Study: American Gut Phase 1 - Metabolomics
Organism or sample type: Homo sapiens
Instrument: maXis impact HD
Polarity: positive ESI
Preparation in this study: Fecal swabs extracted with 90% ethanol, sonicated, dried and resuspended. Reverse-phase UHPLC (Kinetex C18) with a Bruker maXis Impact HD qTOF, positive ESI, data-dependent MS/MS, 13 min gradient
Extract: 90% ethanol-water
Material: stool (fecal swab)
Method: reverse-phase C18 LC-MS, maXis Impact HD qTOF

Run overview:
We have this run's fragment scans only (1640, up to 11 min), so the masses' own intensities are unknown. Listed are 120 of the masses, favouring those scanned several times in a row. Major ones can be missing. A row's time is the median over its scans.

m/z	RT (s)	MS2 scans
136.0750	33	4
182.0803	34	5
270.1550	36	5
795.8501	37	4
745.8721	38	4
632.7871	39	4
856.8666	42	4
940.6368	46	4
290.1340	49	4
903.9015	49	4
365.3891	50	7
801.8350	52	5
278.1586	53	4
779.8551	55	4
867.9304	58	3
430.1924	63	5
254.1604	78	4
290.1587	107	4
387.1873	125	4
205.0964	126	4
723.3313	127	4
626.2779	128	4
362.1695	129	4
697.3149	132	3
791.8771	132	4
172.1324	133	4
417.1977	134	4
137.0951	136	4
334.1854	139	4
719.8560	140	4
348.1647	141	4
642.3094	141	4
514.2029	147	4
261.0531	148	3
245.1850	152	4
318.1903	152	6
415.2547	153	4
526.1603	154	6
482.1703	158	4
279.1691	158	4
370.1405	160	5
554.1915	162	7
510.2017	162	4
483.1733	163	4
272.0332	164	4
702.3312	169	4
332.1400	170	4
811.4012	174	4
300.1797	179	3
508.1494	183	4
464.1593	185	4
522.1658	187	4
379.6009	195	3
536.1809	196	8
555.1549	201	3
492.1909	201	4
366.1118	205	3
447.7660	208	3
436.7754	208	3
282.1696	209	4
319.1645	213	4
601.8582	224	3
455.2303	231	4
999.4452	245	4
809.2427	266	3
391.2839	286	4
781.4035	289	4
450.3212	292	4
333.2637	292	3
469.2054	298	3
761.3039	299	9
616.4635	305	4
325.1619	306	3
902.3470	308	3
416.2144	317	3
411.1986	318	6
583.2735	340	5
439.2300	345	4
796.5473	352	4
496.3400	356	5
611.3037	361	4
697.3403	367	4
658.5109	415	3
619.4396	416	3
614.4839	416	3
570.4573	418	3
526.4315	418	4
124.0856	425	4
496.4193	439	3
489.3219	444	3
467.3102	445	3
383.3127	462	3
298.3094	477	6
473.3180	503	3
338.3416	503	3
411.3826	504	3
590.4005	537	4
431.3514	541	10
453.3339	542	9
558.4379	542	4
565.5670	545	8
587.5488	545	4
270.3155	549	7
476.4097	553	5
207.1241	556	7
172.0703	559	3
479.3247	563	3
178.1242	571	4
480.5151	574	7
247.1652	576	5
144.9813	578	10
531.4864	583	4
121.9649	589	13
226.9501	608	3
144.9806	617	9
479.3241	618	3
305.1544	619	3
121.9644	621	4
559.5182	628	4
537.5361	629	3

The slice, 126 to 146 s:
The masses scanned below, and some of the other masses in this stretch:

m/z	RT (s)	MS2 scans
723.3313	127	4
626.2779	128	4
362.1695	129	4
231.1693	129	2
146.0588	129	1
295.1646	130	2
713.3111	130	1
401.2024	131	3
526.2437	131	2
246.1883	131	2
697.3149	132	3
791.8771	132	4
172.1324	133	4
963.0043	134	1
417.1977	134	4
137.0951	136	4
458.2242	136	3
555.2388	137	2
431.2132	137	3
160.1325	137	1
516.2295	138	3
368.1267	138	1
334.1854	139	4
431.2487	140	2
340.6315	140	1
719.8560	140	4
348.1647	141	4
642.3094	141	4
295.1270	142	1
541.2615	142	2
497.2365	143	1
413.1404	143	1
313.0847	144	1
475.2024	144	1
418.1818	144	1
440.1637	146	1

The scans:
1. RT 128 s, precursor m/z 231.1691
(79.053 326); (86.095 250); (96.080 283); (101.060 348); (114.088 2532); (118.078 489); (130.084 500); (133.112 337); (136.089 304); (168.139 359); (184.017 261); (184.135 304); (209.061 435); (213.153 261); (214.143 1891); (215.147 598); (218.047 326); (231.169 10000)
Best ion formula, uncertain: C11H23N2O3+. This scan alone may not settle the call.

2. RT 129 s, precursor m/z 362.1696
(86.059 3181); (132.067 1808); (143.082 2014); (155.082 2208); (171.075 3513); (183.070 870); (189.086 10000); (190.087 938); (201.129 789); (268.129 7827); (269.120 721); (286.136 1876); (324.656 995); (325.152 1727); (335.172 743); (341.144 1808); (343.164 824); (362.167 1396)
Small ions: 171.075 C7H11N2O3+. No confident formula. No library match.

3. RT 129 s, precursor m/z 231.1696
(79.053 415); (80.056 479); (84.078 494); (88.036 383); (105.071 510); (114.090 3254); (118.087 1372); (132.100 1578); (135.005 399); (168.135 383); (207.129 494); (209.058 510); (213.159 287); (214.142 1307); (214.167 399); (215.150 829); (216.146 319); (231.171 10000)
Best ion formula, uncertain: C11H23N2O3+.

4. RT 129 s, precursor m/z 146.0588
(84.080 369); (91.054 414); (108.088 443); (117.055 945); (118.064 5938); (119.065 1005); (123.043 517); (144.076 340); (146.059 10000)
Losses from the precursor: CO to 118.064. Small ions: 118.064 C8H8N+, 91.054 C7H7+, 84.080 C5H10N+. No confident formula. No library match.

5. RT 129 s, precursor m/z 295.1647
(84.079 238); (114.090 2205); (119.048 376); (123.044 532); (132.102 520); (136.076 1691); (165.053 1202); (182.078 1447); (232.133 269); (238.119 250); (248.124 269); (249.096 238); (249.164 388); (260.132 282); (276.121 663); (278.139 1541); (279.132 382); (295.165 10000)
C15H23N2O4+; most likely C15H22N2O4 as [M+H]+. No structure assigned.
Possible structures for C15H22N2O4 [M+H]+ (probability): CC(CN)CCC(=O)NC(Cc1ccc(O)cc1)C(=O)O 21%; 2-(6-aminohexanoylamino)-3-(4-hydroxyphenyl)propanoic acid, NCCCCCC(=O)NC(Cc1ccc(O)cc1)C(=O)O 20%; 2-(5-aminohexanoylamino)-3-(4-hydroxyphenyl)propanoic acid, CC(N)CCCC(=O)NC(Cc1ccc(O)cc1)C(=O)O 16%; none of these 43%
Assigned peaks: 114.090 C6H12NO+; 119.048 C8H7O+; 123.044 C7H7O2+; 132.102 C6H14NO2+; 136.076 C8H10NO+; 232.133 C14H18NO2+ loss of CH5NO2; 238.119 C13H18O4+•; 278.139 C15H20NO4+ loss of NH3; 279.132 C14H19N2O4+ loss of CH4; 295.165 precursor

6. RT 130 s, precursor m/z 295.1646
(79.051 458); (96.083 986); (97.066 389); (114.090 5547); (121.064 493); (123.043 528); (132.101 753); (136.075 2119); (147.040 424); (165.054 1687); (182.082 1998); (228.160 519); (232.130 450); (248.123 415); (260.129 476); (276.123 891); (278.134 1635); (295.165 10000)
C15H23N2O4+; most likely C15H22N2O4 as [M+H]+. No structure assigned. Class: Carboxylic acids and derivatives.
Possible structures for C15H22N2O4 [M+H]+ (probability): 2-(6-aminohexanoylamino)-3-(4-hydroxyphenyl)propanoic acid, NCCCCCC(=O)NC(Cc1ccc(O)cc1)C(=O)O 39%; 2-(5-aminohexanoylamino)-3-(4-hydroxyphenyl)propanoic acid, CC(N)CCCC(=O)NC(Cc1ccc(O)cc1)C(=O)O 8%; CC(CN)CCC(=O)NC(Cc1ccc(O)cc1)C(=O)O 7%; CCC(CN)CC(=O)NC(Cc1ccc(O)cc1)C(=O)O 4%; none of these 42%
Assigned peaks: 114.090 C6H12NO+; 121.064 C8H9O+; 123.043 C7H7O2+; 132.101 C6H14NO2+; 136.075 C8H10NO+; 147.040 C4H7N2O4+; 165.054 C9H9O3+; 228.160 C12H22NO3+ loss of C3HNO; 260.129 C15H18NO3+ loss of H2O + NH3; 295.165 precursor

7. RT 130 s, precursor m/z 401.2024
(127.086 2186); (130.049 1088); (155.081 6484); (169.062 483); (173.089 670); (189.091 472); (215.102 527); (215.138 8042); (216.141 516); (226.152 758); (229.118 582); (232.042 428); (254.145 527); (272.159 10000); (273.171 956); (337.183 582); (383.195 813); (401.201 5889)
Losses from the precursor: C5H7NO3 to 272.159. Small ions: 130.049 C5H8NO3+. No confident formula. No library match.

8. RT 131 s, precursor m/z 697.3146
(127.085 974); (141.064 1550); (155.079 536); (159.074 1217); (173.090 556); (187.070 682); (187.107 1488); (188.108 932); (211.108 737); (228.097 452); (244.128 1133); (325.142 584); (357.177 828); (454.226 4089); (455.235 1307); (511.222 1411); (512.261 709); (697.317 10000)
C29H45N8O12+; most likely C29H44N8O12 as [M+H]+. No structure assigned.
Assigned peaks: 187.070 C7H11N2O4+; 187.107 C8H15N2O3+; 211.108 C10H15N2O3+; 228.097 C9H14N3O4+; 244.128 C10H18N3O4+; 511.222 C19H35N4O12+; 697.317 precursor

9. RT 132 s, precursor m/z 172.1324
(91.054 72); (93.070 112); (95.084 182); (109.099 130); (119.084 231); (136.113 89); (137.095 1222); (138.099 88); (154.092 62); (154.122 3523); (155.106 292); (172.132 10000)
Level 2: gabapentin | C9H17NO2 | [M+H]+ | NCC1(CC(=O)O)CCCCC1.
Assigned peaks: 91.054 C7H7+; 93.070 C7H9+; 136.113 C9H14N+ loss of 2 H2O; 137.095 C9H13O+ loss of H2O + NH3; 154.122 C9H16NO+ loss of H2O; 155.106 C9H15O2+ loss of NH3; 172.132 precursor

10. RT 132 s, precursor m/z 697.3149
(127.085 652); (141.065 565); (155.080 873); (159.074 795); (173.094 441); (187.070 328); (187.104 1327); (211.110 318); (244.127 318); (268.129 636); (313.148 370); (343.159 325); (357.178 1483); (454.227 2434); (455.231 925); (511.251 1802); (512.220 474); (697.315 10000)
C29H45N8O12+; most likely C29H44N8O12 as [M+H]+. No structure assigned.
Assigned peaks: 141.065 C6H9N2O2+; 155.080 C5H9N5O+•; 173.094 C10H11N3+•; 187.070 C7H11N2O4+; 211.110 C13H13N3+•; 244.127 C8H16N6O3+•; 697.315 precursor

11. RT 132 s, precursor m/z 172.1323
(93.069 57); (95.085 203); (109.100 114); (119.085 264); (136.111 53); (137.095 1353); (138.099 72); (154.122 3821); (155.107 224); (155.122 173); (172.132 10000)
Level 2: gabapentin | C9H17NO2 | [M+H]+ | NCC1(CC(=O)O)CCCCC1.
Assigned peaks: 93.069 C7H9+; 95.085 C7H11+ loss of C2H7NO2; 109.100 C8H13+ loss of CH5NO2; 119.085 C9H11+ loss of 2 H2O + NH3; 137.095 C9H13O+ loss of H2O + NH3; 154.122 C9H16NO+ loss of H2O; 155.107 C9H15O2+ loss of NH3; 172.132 precursor

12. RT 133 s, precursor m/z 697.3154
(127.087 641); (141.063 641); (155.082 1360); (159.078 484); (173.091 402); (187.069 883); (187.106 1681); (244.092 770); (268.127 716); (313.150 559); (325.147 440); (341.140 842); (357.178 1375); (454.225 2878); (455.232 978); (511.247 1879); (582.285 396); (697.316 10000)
C29H45N8O12+; most likely C29H44N8O12 as [M+H]+. No structure assigned.
Assigned peaks: 127.087 C6H11N2O+; 155.082 C7H11N2O2+; 159.078 C9H9N3+•; 187.106 C8H15N2O3+; 244.092 C9H14N3O5+; 455.232 C17H35N4O10+; 582.285 C25H40N7O9+; 697.316 precursor

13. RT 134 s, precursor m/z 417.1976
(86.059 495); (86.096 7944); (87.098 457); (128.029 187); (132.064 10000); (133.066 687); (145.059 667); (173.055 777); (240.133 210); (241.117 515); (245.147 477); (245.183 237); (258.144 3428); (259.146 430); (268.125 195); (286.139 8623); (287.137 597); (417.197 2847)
C17H29N4O8+; most likely C17H28N4O8 as [M+H]+. No structure assigned.
Possible structures for C17H28N4O8 [M+H]+ (probability): CCC(C)C(NC(=O)C(CC(=O)O)NC(=O)CN)C(=O)N1CC(O)CC1C(=O)O (in silico) 7%; CC(C)CC(NC(=O)CNC(=O)C(N)CC(=O)O)C(=O)N1CC(O)CC1C(=O)O (in silico) 7%; CCC(C)C(NC(=O)CNC(=O)C(N)CC(=O)O)C(=O)N1CC(O)CC1C(=O)O (in silico) 4%; none of these 82%
Assigned peaks: 86.059 C4H8NO+; 86.096 C5H12N+; 173.055 C6H9N2O4+; 241.117 C11H17N2O4+; 258.144 C11H20N3O4+; 286.139 C12H20N3O5+; 287.137 C16H19N2O3+; 417.197 precursor

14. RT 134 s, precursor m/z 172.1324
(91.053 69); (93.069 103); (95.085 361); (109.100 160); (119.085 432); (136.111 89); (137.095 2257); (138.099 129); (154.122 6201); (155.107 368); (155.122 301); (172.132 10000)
[M+H]+ of gabapentin (C9H17NO2); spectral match. NCC1(CC(=O)O)CCCCC1 A positional isomer or stereoisomer could give the same spectrum.
Assigned peaks: 91.053 C7H7+; 95.085 C7H11+ loss of C2H7NO2; 119.085 C9H11+ loss of 2 H2O + NH3; 137.095 C9H13O+ loss of H2O + NH3; 154.122 C9H16NO+ loss of H2O; 155.107 C9H15O2+ loss of NH3; 172.132 precursor

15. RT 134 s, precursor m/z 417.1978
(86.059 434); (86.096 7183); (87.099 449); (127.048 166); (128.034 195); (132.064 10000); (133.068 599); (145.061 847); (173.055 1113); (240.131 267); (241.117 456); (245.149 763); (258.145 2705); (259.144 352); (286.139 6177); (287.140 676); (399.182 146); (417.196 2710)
C17H29N4O8+; most likely C17H28N4O8 as [M+H]+. No structure assigned.
Possible structures for C17H28N4O8 [M+H]+ (probability): CCC(C)C(NC(=O)C(CC(=O)O)NC(=O)CN)C(=O)N1CC(O)CC1C(=O)O (in silico) 7%; CC(C)CC(NC(=O)CNC(=O)C(N)CC(=O)O)C(=O)N1CC(O)CC1C(=O)O (in silico) 7%; CCC(C)C(NC(=O)CNC(=O)C(N)CC(=O)O)C(=O)N1CC(O)CC1C(=O)O (in silico) 4%; none of these 82%
Assigned peaks: 86.059 C4H8NO+; 86.096 C5H12N+; 132.064 C5H10NO3+; 145.061 C5H9N2O3+; 173.055 C6H9N2O4+; 241.117 C11H17N2O4+; 245.149 C11H21N2O4+; 258.145 C11H20N3O4+; 286.139 C12H20N3O5+; 417.196 precursor

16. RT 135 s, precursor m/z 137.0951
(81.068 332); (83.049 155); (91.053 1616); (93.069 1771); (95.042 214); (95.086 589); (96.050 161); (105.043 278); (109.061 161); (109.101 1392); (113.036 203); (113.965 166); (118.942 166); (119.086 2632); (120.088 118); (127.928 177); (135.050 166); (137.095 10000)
The ion is C9H13O+. May be an in-source fragment.
Assigned peaks: 83.049 C5H7O+ loss of C4H6; 91.053 C7H7+ loss of C2H6O; 93.069 C7H9+ loss of C2H4O; 95.086 C7H11+ loss of C2H2O; 109.101 C8H13+ loss of CO; 119.086 C9H11+ loss of H2O; 137.095 precursor

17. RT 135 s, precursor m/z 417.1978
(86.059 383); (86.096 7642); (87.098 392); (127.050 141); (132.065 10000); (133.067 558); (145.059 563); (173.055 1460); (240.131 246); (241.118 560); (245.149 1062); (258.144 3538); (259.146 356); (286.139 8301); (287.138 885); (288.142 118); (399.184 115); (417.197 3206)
C17H29N4O8+; most likely C17H28N4O8 as [M+H]+. No structure assigned.
Possible structures for C17H28N4O8 [M+H]+ (probability): CCC(C)C(NC(=O)C(CC(=O)O)NC(=O)CN)C(=O)N1CC(O)CC1C(=O)O (in silico) 7%; CC(C)CC(NC(=O)CNC(=O)C(N)CC(=O)O)C(=O)N1CC(O)CC1C(=O)O (in silico) 7%; CCC(C)C(NC(=O)CNC(=O)C(N)CC(=O)O)C(=O)N1CC(O)CC1C(=O)O (in silico) 4%; none of these 82%
Assigned peaks: 86.096 C5H12N+; 132.065 C5H10NO3+; 173.055 C6H9N2O4+; 241.118 C11H17N2O4+; 245.149 C11H21N2O4+; 258.144 C11H20N3O4+; 286.139 C12H20N3O5+; 287.138 C16H19N2O3+; 417.197 precursor

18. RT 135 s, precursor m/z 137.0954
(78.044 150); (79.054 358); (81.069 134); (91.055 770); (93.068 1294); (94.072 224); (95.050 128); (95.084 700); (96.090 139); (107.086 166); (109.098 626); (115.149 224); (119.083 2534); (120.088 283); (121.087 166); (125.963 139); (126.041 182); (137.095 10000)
The ion is C9H13O+. This scan alone may not settle the call.

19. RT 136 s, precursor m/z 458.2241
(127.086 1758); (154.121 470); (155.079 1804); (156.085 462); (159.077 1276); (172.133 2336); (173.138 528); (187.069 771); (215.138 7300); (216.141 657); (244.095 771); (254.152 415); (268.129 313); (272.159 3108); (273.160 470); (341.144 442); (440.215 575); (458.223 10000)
Best ion formula, uncertain: C19H32N5O8+.
Assigned peaks: 127.086 C6H11N2O+; 155.079 C5H9N5O+•; 172.133 C9H18NO2+; 187.069 C5H9N5O3+•; 215.138 C10H19N2O3+; 268.129 C12H18N3O4+; 272.159 C12H22N3O4+; 341.144 C14H21N4O6+; 440.215 C19H30N5O7+ loss of H2O; 458.223 precursor

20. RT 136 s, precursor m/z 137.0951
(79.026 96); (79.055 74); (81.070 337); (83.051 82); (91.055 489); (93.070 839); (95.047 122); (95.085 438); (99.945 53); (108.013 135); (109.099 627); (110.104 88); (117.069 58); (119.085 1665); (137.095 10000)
The ion is C9H13O+. May be an in-source fragment.
Assigned peaks: 79.055 C6H7+ loss of C3H6O; 81.070 C6H9+ loss of C3H4O; 91.055 C7H7+ loss of C2H6O; 93.070 C7H9+ loss of C2H4O; 95.085 C7H11+ loss of C2H2O; 119.085 C9H11+ loss of H2O; 137.095 precursor

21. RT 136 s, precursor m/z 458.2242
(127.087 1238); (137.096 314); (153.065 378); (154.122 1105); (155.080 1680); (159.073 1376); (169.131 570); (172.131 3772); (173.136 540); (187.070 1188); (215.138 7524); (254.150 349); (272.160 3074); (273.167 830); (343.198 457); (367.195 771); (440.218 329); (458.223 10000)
Best ion formula, uncertain: C19H32N5O8+.
Assigned peaks: 127.087 C6H11N2O+; 137.096 C9H13O+; 153.065 C7H9N2O2+; 154.122 C9H16NO+; 187.070 C5H9N5O3+•; 215.138 C10H19N2O3+; 254.150 C12H20N3O3+; 272.160 C12H22N3O4+; 367.195 C17H27N4O5+ loss of C2H5NO3; 458.223 precursor

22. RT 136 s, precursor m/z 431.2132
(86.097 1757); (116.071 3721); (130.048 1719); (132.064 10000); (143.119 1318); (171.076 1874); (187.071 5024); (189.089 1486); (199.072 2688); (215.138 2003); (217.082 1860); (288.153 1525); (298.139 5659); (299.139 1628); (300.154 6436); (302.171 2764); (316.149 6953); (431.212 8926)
C18H31N4O8+; most likely C18H30N4O8 as [M+H]+. No structure assigned.
Assigned peaks: 86.097 C5H12N+; 116.071 C5H10NO2+; 171.076 C7H11N2O3+; 187.071 C7H11N2O4+; 189.089 C10H11N3O+•; 215.138 C10H19N2O3+; 217.082 C8H13N2O5+; 298.139 C13H20N3O5+; 299.139 C17H19N2O3+; 300.154 C13H22N3O5+; 302.171 C13H24N3O5+; 316.149 C13H22N3O6+; 431.212 precursor

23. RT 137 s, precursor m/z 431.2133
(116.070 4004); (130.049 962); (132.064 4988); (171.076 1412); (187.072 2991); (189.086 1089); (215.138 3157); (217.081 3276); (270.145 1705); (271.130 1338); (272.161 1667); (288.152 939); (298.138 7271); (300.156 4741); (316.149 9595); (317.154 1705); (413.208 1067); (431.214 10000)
C18H31N4O8+; most likely C18H30N4O8 as [M+H]+. No structure assigned.
Assigned peaks: 116.070 C5H10NO2+; 130.049 C5H8NO3+; 171.076 C7H11N2O3+; 187.072 C7H11N2O4+; 189.086 C7H13N2O4+; 215.138 C10H19N2O3+; 217.081 C8H13N2O5+; 270.145 C12H20N3O4+; 271.130 C12H19N2O5+; 272.161 C12H22N3O4+; 298.138 C13H20N3O5+; 300.156 C13H22N3O5+; 316.149 C13H22N3O6+; 431.214 precursor

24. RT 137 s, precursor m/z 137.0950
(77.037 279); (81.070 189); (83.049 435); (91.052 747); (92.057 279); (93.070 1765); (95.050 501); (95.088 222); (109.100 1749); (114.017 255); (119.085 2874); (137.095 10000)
Losses from the precursor: H2O to 119.085, CO to 109.100, C2H6O to 91.052. Small ions: 119.085 C9H11+, 93.070 C7H9+, 81.070 C6H9+. No confident formula. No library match.

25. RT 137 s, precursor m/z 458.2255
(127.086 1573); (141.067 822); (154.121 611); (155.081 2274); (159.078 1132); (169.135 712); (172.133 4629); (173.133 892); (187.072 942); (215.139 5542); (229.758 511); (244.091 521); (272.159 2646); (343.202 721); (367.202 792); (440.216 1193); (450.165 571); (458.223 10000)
Best ion formula, uncertain: C19H32N5O8+. This scan alone may not settle the call.
Assigned peaks: 127.086 C6H11N2O+; 155.081 C7H11N2O2+; 159.078 C9H9N3+•; 172.133 C9H18NO2+; 187.072 C7H11N2O4+; 215.139 C10H19N2O3+; 272.159 C12H22N3O4+; 343.202 C18H25N5O2+•; 458.223 precursor

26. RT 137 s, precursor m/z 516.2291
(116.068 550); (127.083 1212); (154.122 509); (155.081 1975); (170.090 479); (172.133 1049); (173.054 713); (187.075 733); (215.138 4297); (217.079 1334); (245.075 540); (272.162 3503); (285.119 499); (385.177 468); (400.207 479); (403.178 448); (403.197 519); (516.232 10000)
Small ions: 173.054 C6H9N2O4+. No confident formula. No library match.

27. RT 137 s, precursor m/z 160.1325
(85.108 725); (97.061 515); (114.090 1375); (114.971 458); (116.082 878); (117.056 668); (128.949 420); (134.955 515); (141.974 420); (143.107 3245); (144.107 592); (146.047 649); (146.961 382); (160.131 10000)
Losses from the precursor: C2H6O to 114.090. Tentative formulas, best first: C8H18NO2+ 0.68. Top candidate: [M+H]+ of C8H17NO2. Under C8H18NO2+: assigned ions: 143.107 C8H15O2+, 114.090 C6H12NO+. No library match.

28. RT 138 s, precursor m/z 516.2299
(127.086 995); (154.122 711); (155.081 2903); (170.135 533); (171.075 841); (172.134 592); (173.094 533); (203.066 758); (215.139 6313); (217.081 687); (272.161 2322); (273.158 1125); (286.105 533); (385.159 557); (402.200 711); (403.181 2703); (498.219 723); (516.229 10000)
Losses from the precursor: H2O to 498.219. Small ions: 172.134 C9H18NO2+. No confident formula. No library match.

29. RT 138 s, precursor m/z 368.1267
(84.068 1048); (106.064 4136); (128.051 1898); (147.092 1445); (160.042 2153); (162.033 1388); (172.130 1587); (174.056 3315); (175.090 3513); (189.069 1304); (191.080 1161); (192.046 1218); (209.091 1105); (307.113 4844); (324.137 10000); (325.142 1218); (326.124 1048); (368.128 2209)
Best ion formula, uncertain: C16H22N3O5S+.
Possible structures for C16H21N3O5S [M+H]+ (probability): CC1(C)SC(C(NC(=O)C(N)c2ccccc2)C(=O)O)NC1C(=O)O 39%; none of these 61%
Assigned peaks: 147.092 C9H11N2+; 160.042 C6H10NO2S+; 174.056 C10H8NO2+; 175.090 C7H15N2OS+; 192.046 C10H10NOS+; 209.091 C10H13N2O3+; 324.137 C15H22N3O3S+ loss of CO2; 368.128 precursor

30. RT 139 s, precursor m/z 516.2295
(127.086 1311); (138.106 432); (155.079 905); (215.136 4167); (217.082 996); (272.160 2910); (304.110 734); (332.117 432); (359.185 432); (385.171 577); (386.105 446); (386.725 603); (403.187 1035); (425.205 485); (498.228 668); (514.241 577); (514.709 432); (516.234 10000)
Tentative formulas, best first: C28H33F3N3OS+ 0.51. Top candidate: [M+H]+ of C28H32F3N3OS. Under C28H33F3N3OS+: assigned ions: 425.205 C25H30FN2OS+, 385.171 C25H25N2S+, 332.117 C20H15FN3O+, 155.079 C5H10F3N2+, 127.086 C6H11N2O+. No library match.

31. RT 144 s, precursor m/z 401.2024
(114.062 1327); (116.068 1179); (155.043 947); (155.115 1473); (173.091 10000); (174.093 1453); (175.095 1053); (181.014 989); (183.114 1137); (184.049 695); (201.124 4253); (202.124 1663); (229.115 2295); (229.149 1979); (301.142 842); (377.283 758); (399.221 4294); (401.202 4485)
C17H29N4O7+; most likely C17H28N4O7 as [M+H]+. No structure assigned. This scan alone may not settle the call.
Assigned peaks: 173.091 C7H13N2O3+; 201.124 C9H17N2O3+; 229.115 C5H17N4O6+; 401.202 precursor

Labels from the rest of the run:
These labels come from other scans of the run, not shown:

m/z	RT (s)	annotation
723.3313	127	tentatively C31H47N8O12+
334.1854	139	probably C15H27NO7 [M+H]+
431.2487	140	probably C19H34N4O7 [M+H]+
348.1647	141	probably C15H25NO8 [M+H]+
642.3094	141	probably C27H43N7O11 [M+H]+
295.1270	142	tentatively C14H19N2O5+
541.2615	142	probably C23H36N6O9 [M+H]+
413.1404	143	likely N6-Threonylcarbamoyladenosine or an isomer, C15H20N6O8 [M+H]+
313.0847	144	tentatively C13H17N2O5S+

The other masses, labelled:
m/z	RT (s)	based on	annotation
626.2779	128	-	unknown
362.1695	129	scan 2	unknown
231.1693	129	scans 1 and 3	tentatively C11H23N2O3+
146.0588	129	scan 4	unknown
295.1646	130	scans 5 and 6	probably C15H22N2O4 [M+H]+
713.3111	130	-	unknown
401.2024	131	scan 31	probably C17H28N4O7 [M+H]+
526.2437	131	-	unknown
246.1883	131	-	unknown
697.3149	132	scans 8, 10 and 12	probably C29H44N8O12 [M+H]+
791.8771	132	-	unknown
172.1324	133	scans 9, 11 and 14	putatively gabapentin, C9H17NO2 [M+H]+
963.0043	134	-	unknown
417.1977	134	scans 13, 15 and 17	probably C17H28N4O8 [M+H]+
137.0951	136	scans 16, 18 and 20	C9H13O+
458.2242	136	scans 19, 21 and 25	tentatively C19H32N5O8+
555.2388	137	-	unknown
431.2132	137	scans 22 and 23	probably C18H30N4O8 [M+H]+
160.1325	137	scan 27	unknown
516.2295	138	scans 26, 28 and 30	unknown
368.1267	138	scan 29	tentatively C16H22N3O5S+
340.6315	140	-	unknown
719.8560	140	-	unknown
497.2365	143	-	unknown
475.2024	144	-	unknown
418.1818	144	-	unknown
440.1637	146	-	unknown